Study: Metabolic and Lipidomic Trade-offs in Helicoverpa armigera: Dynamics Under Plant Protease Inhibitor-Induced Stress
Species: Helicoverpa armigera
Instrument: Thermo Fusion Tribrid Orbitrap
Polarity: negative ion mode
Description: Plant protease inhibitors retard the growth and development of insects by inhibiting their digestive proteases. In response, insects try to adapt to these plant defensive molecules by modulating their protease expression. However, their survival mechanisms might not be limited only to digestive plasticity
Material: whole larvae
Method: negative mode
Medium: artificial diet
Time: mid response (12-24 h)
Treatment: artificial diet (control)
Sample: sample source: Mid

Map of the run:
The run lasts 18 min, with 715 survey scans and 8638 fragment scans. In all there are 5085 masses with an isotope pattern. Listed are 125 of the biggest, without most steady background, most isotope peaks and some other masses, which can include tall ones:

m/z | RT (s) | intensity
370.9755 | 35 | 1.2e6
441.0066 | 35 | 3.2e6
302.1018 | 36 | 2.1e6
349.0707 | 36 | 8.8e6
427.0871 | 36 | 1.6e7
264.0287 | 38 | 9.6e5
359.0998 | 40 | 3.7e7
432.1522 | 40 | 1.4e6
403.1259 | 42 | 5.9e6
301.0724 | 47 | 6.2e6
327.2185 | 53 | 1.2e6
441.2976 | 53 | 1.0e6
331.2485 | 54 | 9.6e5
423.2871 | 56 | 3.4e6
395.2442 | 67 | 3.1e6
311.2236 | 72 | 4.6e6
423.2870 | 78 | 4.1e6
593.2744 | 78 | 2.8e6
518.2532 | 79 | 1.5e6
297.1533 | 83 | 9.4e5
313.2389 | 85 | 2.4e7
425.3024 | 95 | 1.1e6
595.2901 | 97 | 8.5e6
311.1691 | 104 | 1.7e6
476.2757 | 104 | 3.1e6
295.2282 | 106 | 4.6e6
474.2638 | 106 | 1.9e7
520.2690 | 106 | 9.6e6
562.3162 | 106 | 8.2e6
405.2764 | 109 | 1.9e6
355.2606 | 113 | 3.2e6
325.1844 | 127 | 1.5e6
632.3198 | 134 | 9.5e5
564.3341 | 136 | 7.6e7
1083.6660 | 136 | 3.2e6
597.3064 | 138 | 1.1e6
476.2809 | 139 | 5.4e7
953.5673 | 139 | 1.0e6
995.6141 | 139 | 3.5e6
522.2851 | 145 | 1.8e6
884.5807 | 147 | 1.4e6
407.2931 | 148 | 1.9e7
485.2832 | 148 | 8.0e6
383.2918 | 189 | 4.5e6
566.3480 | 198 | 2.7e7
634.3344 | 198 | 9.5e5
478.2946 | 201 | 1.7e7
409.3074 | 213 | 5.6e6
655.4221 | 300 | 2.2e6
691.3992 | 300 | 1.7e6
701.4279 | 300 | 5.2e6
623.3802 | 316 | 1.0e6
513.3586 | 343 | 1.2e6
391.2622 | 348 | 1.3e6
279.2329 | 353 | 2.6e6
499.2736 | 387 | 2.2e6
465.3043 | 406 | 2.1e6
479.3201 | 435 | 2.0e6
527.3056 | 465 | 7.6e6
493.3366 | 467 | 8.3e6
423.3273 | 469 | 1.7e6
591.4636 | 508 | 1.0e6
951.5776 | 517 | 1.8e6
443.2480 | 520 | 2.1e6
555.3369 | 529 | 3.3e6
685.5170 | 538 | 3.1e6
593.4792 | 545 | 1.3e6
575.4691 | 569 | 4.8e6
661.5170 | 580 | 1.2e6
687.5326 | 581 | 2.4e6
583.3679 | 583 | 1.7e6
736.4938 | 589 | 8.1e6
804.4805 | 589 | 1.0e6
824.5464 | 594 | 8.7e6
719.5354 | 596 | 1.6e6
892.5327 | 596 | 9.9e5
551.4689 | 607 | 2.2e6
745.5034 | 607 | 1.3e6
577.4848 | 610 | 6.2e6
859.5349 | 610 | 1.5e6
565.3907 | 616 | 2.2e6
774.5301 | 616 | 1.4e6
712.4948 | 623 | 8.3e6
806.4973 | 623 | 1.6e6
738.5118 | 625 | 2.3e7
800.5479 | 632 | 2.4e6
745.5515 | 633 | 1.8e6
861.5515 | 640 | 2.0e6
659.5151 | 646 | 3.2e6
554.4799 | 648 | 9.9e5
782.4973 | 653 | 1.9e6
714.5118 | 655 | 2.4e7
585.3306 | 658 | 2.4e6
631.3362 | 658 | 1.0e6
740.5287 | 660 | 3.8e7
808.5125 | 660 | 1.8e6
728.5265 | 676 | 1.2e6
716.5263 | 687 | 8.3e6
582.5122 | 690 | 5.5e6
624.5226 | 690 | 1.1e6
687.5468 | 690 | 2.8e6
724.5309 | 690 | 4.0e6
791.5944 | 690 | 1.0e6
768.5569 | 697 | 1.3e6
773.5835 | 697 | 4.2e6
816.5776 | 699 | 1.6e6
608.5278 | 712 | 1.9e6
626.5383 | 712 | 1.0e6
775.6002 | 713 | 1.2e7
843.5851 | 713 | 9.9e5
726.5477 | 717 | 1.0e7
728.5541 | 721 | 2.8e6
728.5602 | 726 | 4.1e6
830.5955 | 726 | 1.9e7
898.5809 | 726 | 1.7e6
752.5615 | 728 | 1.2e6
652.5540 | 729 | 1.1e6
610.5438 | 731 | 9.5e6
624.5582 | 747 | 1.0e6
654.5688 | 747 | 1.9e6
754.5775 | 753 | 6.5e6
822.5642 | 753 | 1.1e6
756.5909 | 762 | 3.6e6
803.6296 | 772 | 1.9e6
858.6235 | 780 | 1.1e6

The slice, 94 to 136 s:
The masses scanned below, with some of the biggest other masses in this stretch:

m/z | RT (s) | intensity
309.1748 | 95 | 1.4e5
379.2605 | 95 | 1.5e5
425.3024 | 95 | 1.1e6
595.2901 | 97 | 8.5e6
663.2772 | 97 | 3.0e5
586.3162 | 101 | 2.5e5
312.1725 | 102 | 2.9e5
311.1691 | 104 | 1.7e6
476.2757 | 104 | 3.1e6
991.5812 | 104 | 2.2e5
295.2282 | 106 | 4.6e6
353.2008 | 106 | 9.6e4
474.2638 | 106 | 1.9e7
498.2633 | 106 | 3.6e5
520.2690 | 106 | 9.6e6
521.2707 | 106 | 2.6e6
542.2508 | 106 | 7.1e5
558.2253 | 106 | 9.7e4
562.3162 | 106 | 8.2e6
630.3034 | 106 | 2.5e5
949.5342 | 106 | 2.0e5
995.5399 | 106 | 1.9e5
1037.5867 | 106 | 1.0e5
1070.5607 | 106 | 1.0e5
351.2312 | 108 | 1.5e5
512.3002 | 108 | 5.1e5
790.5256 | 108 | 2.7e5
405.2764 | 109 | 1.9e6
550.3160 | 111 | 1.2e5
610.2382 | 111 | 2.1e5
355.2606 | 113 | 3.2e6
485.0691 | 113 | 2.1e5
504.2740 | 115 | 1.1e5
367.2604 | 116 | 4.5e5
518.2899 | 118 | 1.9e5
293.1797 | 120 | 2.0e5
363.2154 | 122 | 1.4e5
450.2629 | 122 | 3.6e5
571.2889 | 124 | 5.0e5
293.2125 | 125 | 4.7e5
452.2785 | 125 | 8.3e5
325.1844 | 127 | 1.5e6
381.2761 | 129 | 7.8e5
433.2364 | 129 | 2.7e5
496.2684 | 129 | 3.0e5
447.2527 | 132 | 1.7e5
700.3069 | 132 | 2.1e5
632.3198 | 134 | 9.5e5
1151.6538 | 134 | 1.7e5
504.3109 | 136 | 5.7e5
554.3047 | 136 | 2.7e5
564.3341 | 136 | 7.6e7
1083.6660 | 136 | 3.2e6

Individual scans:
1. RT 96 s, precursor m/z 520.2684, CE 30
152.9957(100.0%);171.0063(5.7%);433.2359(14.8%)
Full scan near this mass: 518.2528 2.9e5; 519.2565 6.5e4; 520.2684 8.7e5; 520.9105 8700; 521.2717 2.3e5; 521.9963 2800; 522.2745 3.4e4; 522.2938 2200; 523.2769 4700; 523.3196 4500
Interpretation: Composition C24H43NO9P-; not identified further. (p = 1.00). Class: Glycerophospholipids.
Annotated peaks:
- 152.9957 C3H6O5P-
- 171.0063 C3H8O6P-
- 433.2359 C21H38O7P-

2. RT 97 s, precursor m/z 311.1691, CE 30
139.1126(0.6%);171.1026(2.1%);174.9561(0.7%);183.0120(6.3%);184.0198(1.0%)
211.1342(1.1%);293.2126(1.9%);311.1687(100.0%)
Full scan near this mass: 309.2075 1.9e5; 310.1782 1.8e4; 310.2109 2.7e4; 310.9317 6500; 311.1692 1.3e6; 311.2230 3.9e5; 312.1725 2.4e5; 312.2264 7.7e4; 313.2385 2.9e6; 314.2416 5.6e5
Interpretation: C17H27O3S-; most likely C17H28O3S as [M-H]-. No structure assigned. (p = 0.97). Class: Benzene and substituted derivatives.
Annotated peaks:
- 139.1126 C9H15O-
- 171.1026 C9H15O3-
- 183.0120 C8H7O3S-
- 184.0198 C8H8O3S-•
- 211.1342 C12H19O3-
- 311.1687 precursor
Structure candidates for C17H28O3S [M-H]-, most likely first:
- 4-undecan-2-ylbenzenesulfonic acid, CCCCCCCCCC(C)c1ccc(S(=O)(=O)O)cc1 (8%)
- 4-undecan-3-ylbenzenesulfonic acid, CCCCCCCCC(CC)c1ccc(S(=O)(=O)O)cc1 (6%)
- none of these (86%)

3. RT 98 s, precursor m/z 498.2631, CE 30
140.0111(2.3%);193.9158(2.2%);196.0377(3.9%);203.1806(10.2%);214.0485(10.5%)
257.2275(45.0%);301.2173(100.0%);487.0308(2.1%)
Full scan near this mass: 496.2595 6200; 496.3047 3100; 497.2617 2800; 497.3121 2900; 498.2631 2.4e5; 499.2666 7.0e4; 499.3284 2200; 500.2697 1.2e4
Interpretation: Level 3: LPE 20:5 | C25H42NO7P | [M-H]-.
Annotated peaks:
- 203.1806 C15H23-
- 214.0485 C5H13NO6P-
- 257.2275 C19H29-
- 301.2173 C20H29O2-

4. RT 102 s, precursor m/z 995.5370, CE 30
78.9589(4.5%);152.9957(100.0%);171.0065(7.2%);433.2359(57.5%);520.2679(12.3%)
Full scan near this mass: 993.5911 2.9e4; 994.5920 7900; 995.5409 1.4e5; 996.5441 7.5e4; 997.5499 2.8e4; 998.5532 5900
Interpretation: Ion formula probably C47H85N2O16P2-. Another ion of the same compound would help confirm this. (p = 0.59).
Annotated peaks:
- 78.9589 O3P-
- 152.9957 C3H6O5P-
- 171.0065 C3H8O6P-

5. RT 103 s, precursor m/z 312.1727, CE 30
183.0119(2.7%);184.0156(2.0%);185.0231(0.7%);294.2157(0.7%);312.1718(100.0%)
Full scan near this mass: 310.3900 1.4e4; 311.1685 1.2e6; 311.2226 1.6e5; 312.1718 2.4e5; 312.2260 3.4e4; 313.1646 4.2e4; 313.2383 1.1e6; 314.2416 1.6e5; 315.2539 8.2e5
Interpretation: Ion formula probably C17H27O3S-. What was isolated is the M+1 isotope of that ion.

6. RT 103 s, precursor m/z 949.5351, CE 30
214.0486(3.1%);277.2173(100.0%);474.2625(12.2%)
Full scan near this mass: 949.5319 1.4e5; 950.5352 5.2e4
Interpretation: Comes out with scan 1, and together they fit one molecule, C23H42NO7P, as [M+HCOO]- there and [2M-H]- here. So this ion is probably C46H83N2O14P2-.
Annotated peaks:
- 277.2173 C18H29O2-
- 474.2625 C23H41NO7P-

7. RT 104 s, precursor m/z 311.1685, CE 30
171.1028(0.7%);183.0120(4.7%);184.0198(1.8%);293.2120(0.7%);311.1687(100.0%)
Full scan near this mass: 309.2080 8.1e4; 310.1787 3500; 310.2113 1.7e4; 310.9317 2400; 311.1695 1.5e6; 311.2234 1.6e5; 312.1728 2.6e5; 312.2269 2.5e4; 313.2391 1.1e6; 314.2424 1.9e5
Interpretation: [M-H]- of C17H28O3S; a weak lead is 4-undecan-3-ylbenzenesulfonic acid, CCCCCCCCC(CC)c1ccc(S(=O)(=O)O)cc1 or something close to it. (p = 0.51).
Annotated peaks:
- 171.1028 C9H15O3-
- 183.0120 C8H7O3S-
- 184.0198 C8H8O3S-•
- 311.1687 precursor
Structure candidates for C17H28O3S [M-H]-, most likely first:
- 4-undecan-3-ylbenzenesulfonic acid, CCCCCCCCC(CC)c1ccc(S(=O)(=O)O)cc1 (28%)
- 4-undecylbenzenesulfonic acid, CCCCCCCCCCCc1ccc(S(=O)(=O)O)cc1 (12%)
- 4-undecan-2-ylbenzenesulfonic acid, CCCCCCCCCC(C)c1ccc(S(=O)(=O)O)cc1 (5%)
- C11-LAS, CCCCCCC(CCCC)c1ccc(S(=O)(=O)O)cc1 (3%)
- none of these (52%)

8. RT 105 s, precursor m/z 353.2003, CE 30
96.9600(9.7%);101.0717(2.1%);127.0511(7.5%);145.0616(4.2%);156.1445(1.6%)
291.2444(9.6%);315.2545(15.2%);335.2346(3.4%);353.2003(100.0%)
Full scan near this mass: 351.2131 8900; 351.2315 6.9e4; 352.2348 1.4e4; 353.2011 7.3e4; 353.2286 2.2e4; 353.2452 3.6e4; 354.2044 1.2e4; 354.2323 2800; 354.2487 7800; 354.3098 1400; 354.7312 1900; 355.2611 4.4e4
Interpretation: Ion formula probably C16H33O6S-. Another ion of the same compound would help confirm this.

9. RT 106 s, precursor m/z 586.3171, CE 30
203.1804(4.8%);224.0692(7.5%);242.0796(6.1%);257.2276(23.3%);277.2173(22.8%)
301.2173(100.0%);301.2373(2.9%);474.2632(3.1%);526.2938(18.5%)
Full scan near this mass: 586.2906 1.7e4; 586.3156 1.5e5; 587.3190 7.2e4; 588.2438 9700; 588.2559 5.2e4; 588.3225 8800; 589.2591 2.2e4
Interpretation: lysophosphatidylcholine; LPC 20:5; C28H48NO7P; [M+HCOO]-. The chain is known only by its carbons and double bonds.
Annotated peaks:
- 203.1804 C15H23-
- 224.0692 C7H15NO5P-
- 242.0796 C7H17NO6P-
- 257.2276 C19H29-
- 277.2173 C18H29O2-
- 301.2173 C20H29O2-
- 526.2938 C27H45NO7P-

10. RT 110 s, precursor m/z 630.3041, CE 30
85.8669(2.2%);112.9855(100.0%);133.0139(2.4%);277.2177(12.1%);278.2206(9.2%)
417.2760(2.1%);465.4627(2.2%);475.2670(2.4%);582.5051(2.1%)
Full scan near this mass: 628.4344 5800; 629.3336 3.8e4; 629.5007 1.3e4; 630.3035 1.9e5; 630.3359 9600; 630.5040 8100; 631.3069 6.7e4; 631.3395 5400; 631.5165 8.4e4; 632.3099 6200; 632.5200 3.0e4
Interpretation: Composition C28H50NNaO11P-; not identified further. Another ion of the same compound would help confirm this. (p = 0.98).
Annotated peaks:
- 112.9855 C2H2NaO4-
- 277.2177 C18H29O2-

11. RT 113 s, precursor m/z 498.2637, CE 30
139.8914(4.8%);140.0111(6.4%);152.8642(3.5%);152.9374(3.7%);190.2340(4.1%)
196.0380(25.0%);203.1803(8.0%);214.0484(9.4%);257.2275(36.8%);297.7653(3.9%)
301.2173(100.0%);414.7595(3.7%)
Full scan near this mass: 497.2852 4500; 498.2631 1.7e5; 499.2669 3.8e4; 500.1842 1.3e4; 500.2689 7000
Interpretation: Fragments are those of a lysophosphatidylethanolamine. Mass fits LPE 20:5, C25H42NO7P, as [M-H]-.
Annotated peaks:
- 140.0111 C2H7NO4P-
- 196.0380 C5H11NO5P-
- 203.1803 C15H23-
- 214.0484 C5H13NO6P-
- 257.2275 C19H29-
- 301.2173 C20H29O2-

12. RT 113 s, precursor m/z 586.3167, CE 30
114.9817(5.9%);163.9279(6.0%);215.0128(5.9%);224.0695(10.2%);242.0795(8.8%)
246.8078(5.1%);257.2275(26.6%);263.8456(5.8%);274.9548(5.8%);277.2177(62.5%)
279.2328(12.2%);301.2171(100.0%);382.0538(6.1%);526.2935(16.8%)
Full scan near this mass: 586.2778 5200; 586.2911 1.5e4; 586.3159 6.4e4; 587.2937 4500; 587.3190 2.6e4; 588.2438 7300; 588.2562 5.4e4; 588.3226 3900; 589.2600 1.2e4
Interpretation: Fragments are those of a lysophosphatidylcholine. Mass fits LPC 20:5, C28H48NO7P, as [M+HCOO]-. The chain is known only by its carbons and double bonds.
Annotated peaks:
- 224.0695 C7H15NO5P-
- 242.0795 C7H17NO6P-
- 257.2275 C19H29-
- 277.2177 C18H29O2-
- 279.2328 C18H31O2-
- 301.2171 C20H29O2-
- 526.2935 C27H45NO7P-

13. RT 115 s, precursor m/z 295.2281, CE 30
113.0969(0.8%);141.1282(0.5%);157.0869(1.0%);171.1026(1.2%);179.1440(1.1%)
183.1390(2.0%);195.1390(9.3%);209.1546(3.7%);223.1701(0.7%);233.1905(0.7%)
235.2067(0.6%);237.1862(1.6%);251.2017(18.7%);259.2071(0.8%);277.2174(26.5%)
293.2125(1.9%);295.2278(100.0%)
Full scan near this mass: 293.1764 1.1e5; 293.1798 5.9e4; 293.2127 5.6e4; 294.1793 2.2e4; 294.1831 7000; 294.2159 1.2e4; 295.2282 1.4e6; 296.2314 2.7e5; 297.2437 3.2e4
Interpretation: Composition C18H31O3-; not identified further. (p = 1.00).
Annotated peaks:
- 171.1026 C9H15O3-
- 179.1440 C12H19O-
- 183.1390 C11H19O2-
- 195.1390 C12H19O2-
- 209.1546 C13H21O2-
- 237.1862 C15H25O2-
- 251.2017 C16H27O2-
- 277.2174 C18H29O2-
- 295.2278 precursor

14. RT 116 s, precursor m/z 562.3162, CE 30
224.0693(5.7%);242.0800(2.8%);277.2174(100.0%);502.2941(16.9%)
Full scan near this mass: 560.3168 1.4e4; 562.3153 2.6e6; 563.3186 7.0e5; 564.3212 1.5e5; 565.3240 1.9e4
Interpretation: LPC 18:3, C26H48NO7P, [M+HCOO]-; lysophosphatidylcholine by its class-specific fragments. Double-bond position and branching are not determined.
Annotated peaks:
- 224.0693 C7H15NO5P-
- 277.2174 C18H29O2-
- 502.2941 C25H45NO7P-

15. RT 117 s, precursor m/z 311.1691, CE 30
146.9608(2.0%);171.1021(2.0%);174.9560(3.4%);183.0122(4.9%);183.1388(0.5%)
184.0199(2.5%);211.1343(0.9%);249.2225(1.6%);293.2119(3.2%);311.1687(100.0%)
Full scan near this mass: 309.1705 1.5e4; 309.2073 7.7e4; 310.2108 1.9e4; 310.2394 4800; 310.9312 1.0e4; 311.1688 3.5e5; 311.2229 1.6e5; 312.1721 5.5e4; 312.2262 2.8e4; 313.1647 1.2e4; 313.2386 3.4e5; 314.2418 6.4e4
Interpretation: C17H27O3S-; most likely C17H28O3S as [M-H]-. No structure assigned. (p = 0.96). Class: Benzene and substituted derivatives.
Annotated peaks:
- 171.1021 C9H15O3-
- 183.0122 C8H7O3S-
- 183.1388 C11H19O2-
- 184.0199 C8H8O3S-•
- 211.1343 C12H19O3-
- 311.1687 precursor
Structure candidates for C17H28O3S [M-H]-, most likely first:
- 4-undecan-2-ylbenzenesulfonic acid, CCCCCCCCCC(C)c1ccc(S(=O)(=O)O)cc1 (8%)
- 4-undecan-3-ylbenzenesulfonic acid, CCCCCCCCC(CC)c1ccc(S(=O)(=O)O)cc1 (6%)
- none of these (86%)

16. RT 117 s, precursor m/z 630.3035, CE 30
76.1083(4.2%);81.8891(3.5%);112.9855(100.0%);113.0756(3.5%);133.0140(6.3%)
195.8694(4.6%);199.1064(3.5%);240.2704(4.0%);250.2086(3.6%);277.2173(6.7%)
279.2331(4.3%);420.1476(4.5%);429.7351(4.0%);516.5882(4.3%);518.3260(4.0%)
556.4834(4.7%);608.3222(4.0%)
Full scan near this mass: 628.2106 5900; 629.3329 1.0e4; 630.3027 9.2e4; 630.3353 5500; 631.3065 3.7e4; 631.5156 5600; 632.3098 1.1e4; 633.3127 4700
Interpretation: Comes out with scan 14, and the two masses fit one molecule, C26H48NO7P, as [M+HCOO]- there and [M+HCOO+HCOONa]- here. That would make the ion C28H50NNaO11P-.
Annotated peaks:
- 112.9855 C2H2NaO4-
- 133.0140 C4H5O5-
- 240.2704 C16H34N-
- 277.2173 C18H29O2-
- 279.2331 C18H31O2-
- 518.3260 C26H49NO7P-

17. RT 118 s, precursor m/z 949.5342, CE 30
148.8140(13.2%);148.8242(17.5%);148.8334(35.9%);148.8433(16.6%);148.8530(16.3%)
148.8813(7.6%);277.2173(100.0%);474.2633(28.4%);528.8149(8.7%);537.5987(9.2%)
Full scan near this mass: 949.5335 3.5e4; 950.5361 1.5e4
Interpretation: This mass peaks at the same time as that of scan 1, and together they fit one molecule, C23H42NO7P, as [M+HCOO]- there and [2M-H]- here. The ion is then C46H83N2O14P2-.
Annotated peaks:
- 277.2173 C18H29O2-
- 537.5987 C37H77O-

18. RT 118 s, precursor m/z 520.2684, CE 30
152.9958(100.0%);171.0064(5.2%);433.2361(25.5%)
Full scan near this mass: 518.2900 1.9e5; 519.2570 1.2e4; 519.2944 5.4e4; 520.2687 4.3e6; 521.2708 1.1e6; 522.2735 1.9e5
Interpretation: Composition C24H43NO9P-; not identified further. (p = 1.00). Class: Glycerophospholipids.
Annotated peaks:
- 152.9958 C3H6O5P-
- 171.0064 C3H8O6P-
- 433.2361 C21H38O7P-

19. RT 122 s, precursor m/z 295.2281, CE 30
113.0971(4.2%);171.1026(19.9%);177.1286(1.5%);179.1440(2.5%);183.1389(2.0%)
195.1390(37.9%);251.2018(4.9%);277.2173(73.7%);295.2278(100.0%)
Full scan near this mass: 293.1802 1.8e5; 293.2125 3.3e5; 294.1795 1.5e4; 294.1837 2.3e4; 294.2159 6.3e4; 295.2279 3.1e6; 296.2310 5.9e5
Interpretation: Composition C18H31O3-; not identified further. (p = 1.00). Class: Fatty Acyls.
Annotated peaks:
- 113.0971 C7H13O-
- 171.1026 C9H15O3-
- 195.1390 C12H19O2-
- 251.2018 C16H27O2-
- 277.2173 C18H29O2-
- 295.2278 precursor

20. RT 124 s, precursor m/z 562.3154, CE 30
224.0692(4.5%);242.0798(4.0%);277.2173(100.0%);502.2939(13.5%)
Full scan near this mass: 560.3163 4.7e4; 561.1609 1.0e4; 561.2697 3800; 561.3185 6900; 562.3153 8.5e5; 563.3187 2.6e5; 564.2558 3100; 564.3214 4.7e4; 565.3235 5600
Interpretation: Level 3: LPC 18:3 | C26H48NO7P | [M+HCOO]-. The chain is known only by its carbons and double bonds.
Annotated peaks:
- 224.0692 C7H15NO5P-
- 277.2173 C18H29O2-
- 502.2939 C25H45NO7P-

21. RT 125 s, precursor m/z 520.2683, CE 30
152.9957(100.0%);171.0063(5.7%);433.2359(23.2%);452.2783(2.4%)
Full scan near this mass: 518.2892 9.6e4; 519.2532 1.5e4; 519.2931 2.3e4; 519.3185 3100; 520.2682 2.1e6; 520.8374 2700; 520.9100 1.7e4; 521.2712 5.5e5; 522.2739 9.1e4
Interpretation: LPS 18:2, C24H44NO9P, [M-H]- (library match).
Annotated peaks:
- 152.9957 C3H6O5P-
- 171.0063 C3H8O6P-
- 433.2359 C21H38O7P-

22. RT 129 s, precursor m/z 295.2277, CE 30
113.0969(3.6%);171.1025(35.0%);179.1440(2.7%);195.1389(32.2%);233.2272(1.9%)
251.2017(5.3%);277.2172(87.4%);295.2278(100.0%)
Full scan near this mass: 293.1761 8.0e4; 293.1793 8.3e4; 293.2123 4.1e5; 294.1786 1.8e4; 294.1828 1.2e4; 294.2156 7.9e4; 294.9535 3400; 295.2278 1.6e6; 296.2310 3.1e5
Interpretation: Composition C18H31O3-; not identified further. (p = 1.00). Class: Fatty Acyls.
Annotated peaks:
- 113.0969 C7H13O-
- 171.1025 C9H15O3-
- 195.1389 C12H19O2-
- 251.2017 C16H27O2-
- 277.2172 C18H29O2-
- 295.2278 precursor

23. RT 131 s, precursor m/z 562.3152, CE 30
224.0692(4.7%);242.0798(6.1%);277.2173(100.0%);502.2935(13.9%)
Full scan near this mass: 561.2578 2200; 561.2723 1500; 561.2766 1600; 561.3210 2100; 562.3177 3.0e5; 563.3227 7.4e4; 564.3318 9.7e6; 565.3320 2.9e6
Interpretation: [M+HCOO]- of LPC 18:3, C26H48NO7P (rule-based lipid annotation). Double-bond position and branching are not determined.
Annotated peaks:
- 224.0692 C7H15NO5P-
- 242.0798 C7H17NO6P-
- 277.2173 C18H29O2-
- 502.2935 C25H45NO7P-

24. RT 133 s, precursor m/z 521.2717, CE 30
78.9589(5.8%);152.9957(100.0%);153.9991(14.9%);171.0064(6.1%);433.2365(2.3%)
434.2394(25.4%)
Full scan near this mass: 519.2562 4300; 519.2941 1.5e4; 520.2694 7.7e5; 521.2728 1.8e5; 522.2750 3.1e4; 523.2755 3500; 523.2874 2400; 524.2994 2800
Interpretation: Composition C24H43NO9P-; not identified further. (p = 0.98) Class: Glycerophospholipids. What was isolated is the M+1 isotope of that ion.

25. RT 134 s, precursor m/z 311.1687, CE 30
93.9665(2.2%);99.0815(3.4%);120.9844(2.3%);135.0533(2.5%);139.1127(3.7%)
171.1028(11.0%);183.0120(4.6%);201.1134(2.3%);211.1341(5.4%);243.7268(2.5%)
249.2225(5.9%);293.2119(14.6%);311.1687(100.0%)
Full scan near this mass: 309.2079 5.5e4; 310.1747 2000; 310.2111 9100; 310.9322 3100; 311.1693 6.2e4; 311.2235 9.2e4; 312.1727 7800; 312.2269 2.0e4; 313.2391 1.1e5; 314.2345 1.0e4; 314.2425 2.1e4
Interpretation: Ion formula probably C17H27O3S-. This scan alone may not settle the call. The spectrum may be mixed.

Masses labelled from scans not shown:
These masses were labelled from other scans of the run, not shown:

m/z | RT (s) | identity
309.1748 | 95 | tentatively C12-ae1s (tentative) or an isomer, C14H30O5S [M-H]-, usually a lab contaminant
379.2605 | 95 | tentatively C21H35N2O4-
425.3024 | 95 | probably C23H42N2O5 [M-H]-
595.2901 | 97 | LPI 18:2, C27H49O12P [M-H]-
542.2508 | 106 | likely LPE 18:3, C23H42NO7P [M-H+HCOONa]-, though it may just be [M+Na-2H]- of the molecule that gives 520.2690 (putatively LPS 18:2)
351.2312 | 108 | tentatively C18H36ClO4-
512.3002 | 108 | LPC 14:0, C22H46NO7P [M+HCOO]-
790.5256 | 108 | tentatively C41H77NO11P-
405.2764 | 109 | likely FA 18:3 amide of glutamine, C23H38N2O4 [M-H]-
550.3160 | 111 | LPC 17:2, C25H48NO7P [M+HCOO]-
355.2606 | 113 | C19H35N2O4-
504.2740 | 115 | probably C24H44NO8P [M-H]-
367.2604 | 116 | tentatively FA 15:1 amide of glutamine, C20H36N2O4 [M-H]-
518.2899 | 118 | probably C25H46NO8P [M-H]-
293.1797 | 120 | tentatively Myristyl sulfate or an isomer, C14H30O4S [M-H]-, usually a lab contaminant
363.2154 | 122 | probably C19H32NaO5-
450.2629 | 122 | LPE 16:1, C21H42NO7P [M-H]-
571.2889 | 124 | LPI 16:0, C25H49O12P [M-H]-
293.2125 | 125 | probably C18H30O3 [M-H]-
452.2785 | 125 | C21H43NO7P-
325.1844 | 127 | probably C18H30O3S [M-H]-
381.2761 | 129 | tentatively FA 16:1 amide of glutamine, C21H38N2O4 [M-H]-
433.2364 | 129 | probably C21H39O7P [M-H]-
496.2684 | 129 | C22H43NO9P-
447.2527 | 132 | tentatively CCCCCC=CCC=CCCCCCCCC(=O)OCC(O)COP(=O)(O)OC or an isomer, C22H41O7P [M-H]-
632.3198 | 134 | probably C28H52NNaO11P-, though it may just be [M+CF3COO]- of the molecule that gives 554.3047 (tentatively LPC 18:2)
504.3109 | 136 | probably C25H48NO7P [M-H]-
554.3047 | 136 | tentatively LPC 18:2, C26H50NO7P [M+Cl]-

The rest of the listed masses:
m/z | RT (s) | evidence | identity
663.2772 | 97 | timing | probably [M-H+HCOONa]- of the molecule that gives 595.2901 (LPI 18:2)
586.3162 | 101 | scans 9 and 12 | LPC 20:5, C28H48NO7P [M+HCOO]-
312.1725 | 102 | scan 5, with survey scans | probably an isotope peak of 311.1691
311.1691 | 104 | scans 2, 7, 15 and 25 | tentatively 4-undecan-3-ylbenzenesulfonic acid or an isomer, C17H28O3S [M-H]-, usually a lab contaminant
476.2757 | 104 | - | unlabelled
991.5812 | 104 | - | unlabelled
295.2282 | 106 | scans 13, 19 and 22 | C18H31O3-
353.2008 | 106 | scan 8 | tentatively C16H33O6S-
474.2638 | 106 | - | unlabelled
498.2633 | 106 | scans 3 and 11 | LPE 20:5, C25H42NO7P [M-H]-
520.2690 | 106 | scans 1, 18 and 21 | putatively LPS 18:2, C24H44NO9P [M-H]-
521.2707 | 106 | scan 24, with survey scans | probably an isotope peak of 520.2690
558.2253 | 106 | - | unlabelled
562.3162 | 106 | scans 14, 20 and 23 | LPC 18:3, C26H48NO7P [M+HCOO]-
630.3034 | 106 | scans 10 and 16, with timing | probably [M+HCOO+HCOONa]- of the molecule that gives 562.3162 (LPC 18:3)
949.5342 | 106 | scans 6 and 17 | tentatively C46H83N2O14P2-
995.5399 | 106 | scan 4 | tentatively C47H85N2O16P2-
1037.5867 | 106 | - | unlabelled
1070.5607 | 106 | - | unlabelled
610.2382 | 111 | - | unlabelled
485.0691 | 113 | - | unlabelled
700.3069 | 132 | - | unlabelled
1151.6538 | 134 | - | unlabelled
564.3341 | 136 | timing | probably [M+HCOO]- of the molecule that gives 554.3047 (tentatively LPC 18:2)
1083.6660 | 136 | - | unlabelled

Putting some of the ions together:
- At 97 s, 2 masses probably come from one molecule, LPI 18:2 (C27H49O12P): 595.2901 [M-H]- and 663.2772 [M-H+HCOONa]-.
- At 106 s, 2 masses probably come from one molecule, LPC 18:3 (C26H48NO7P): 562.3162 [M+HCOO]- and 630.3034 [M+HCOO+HCOONa]-.
- At 136 s, 2 masses probably come from one molecule, tentatively LPC 18:2 (C26H50NO7P): 554.3047 [M+Cl]- and 564.3341 [M+HCOO]-.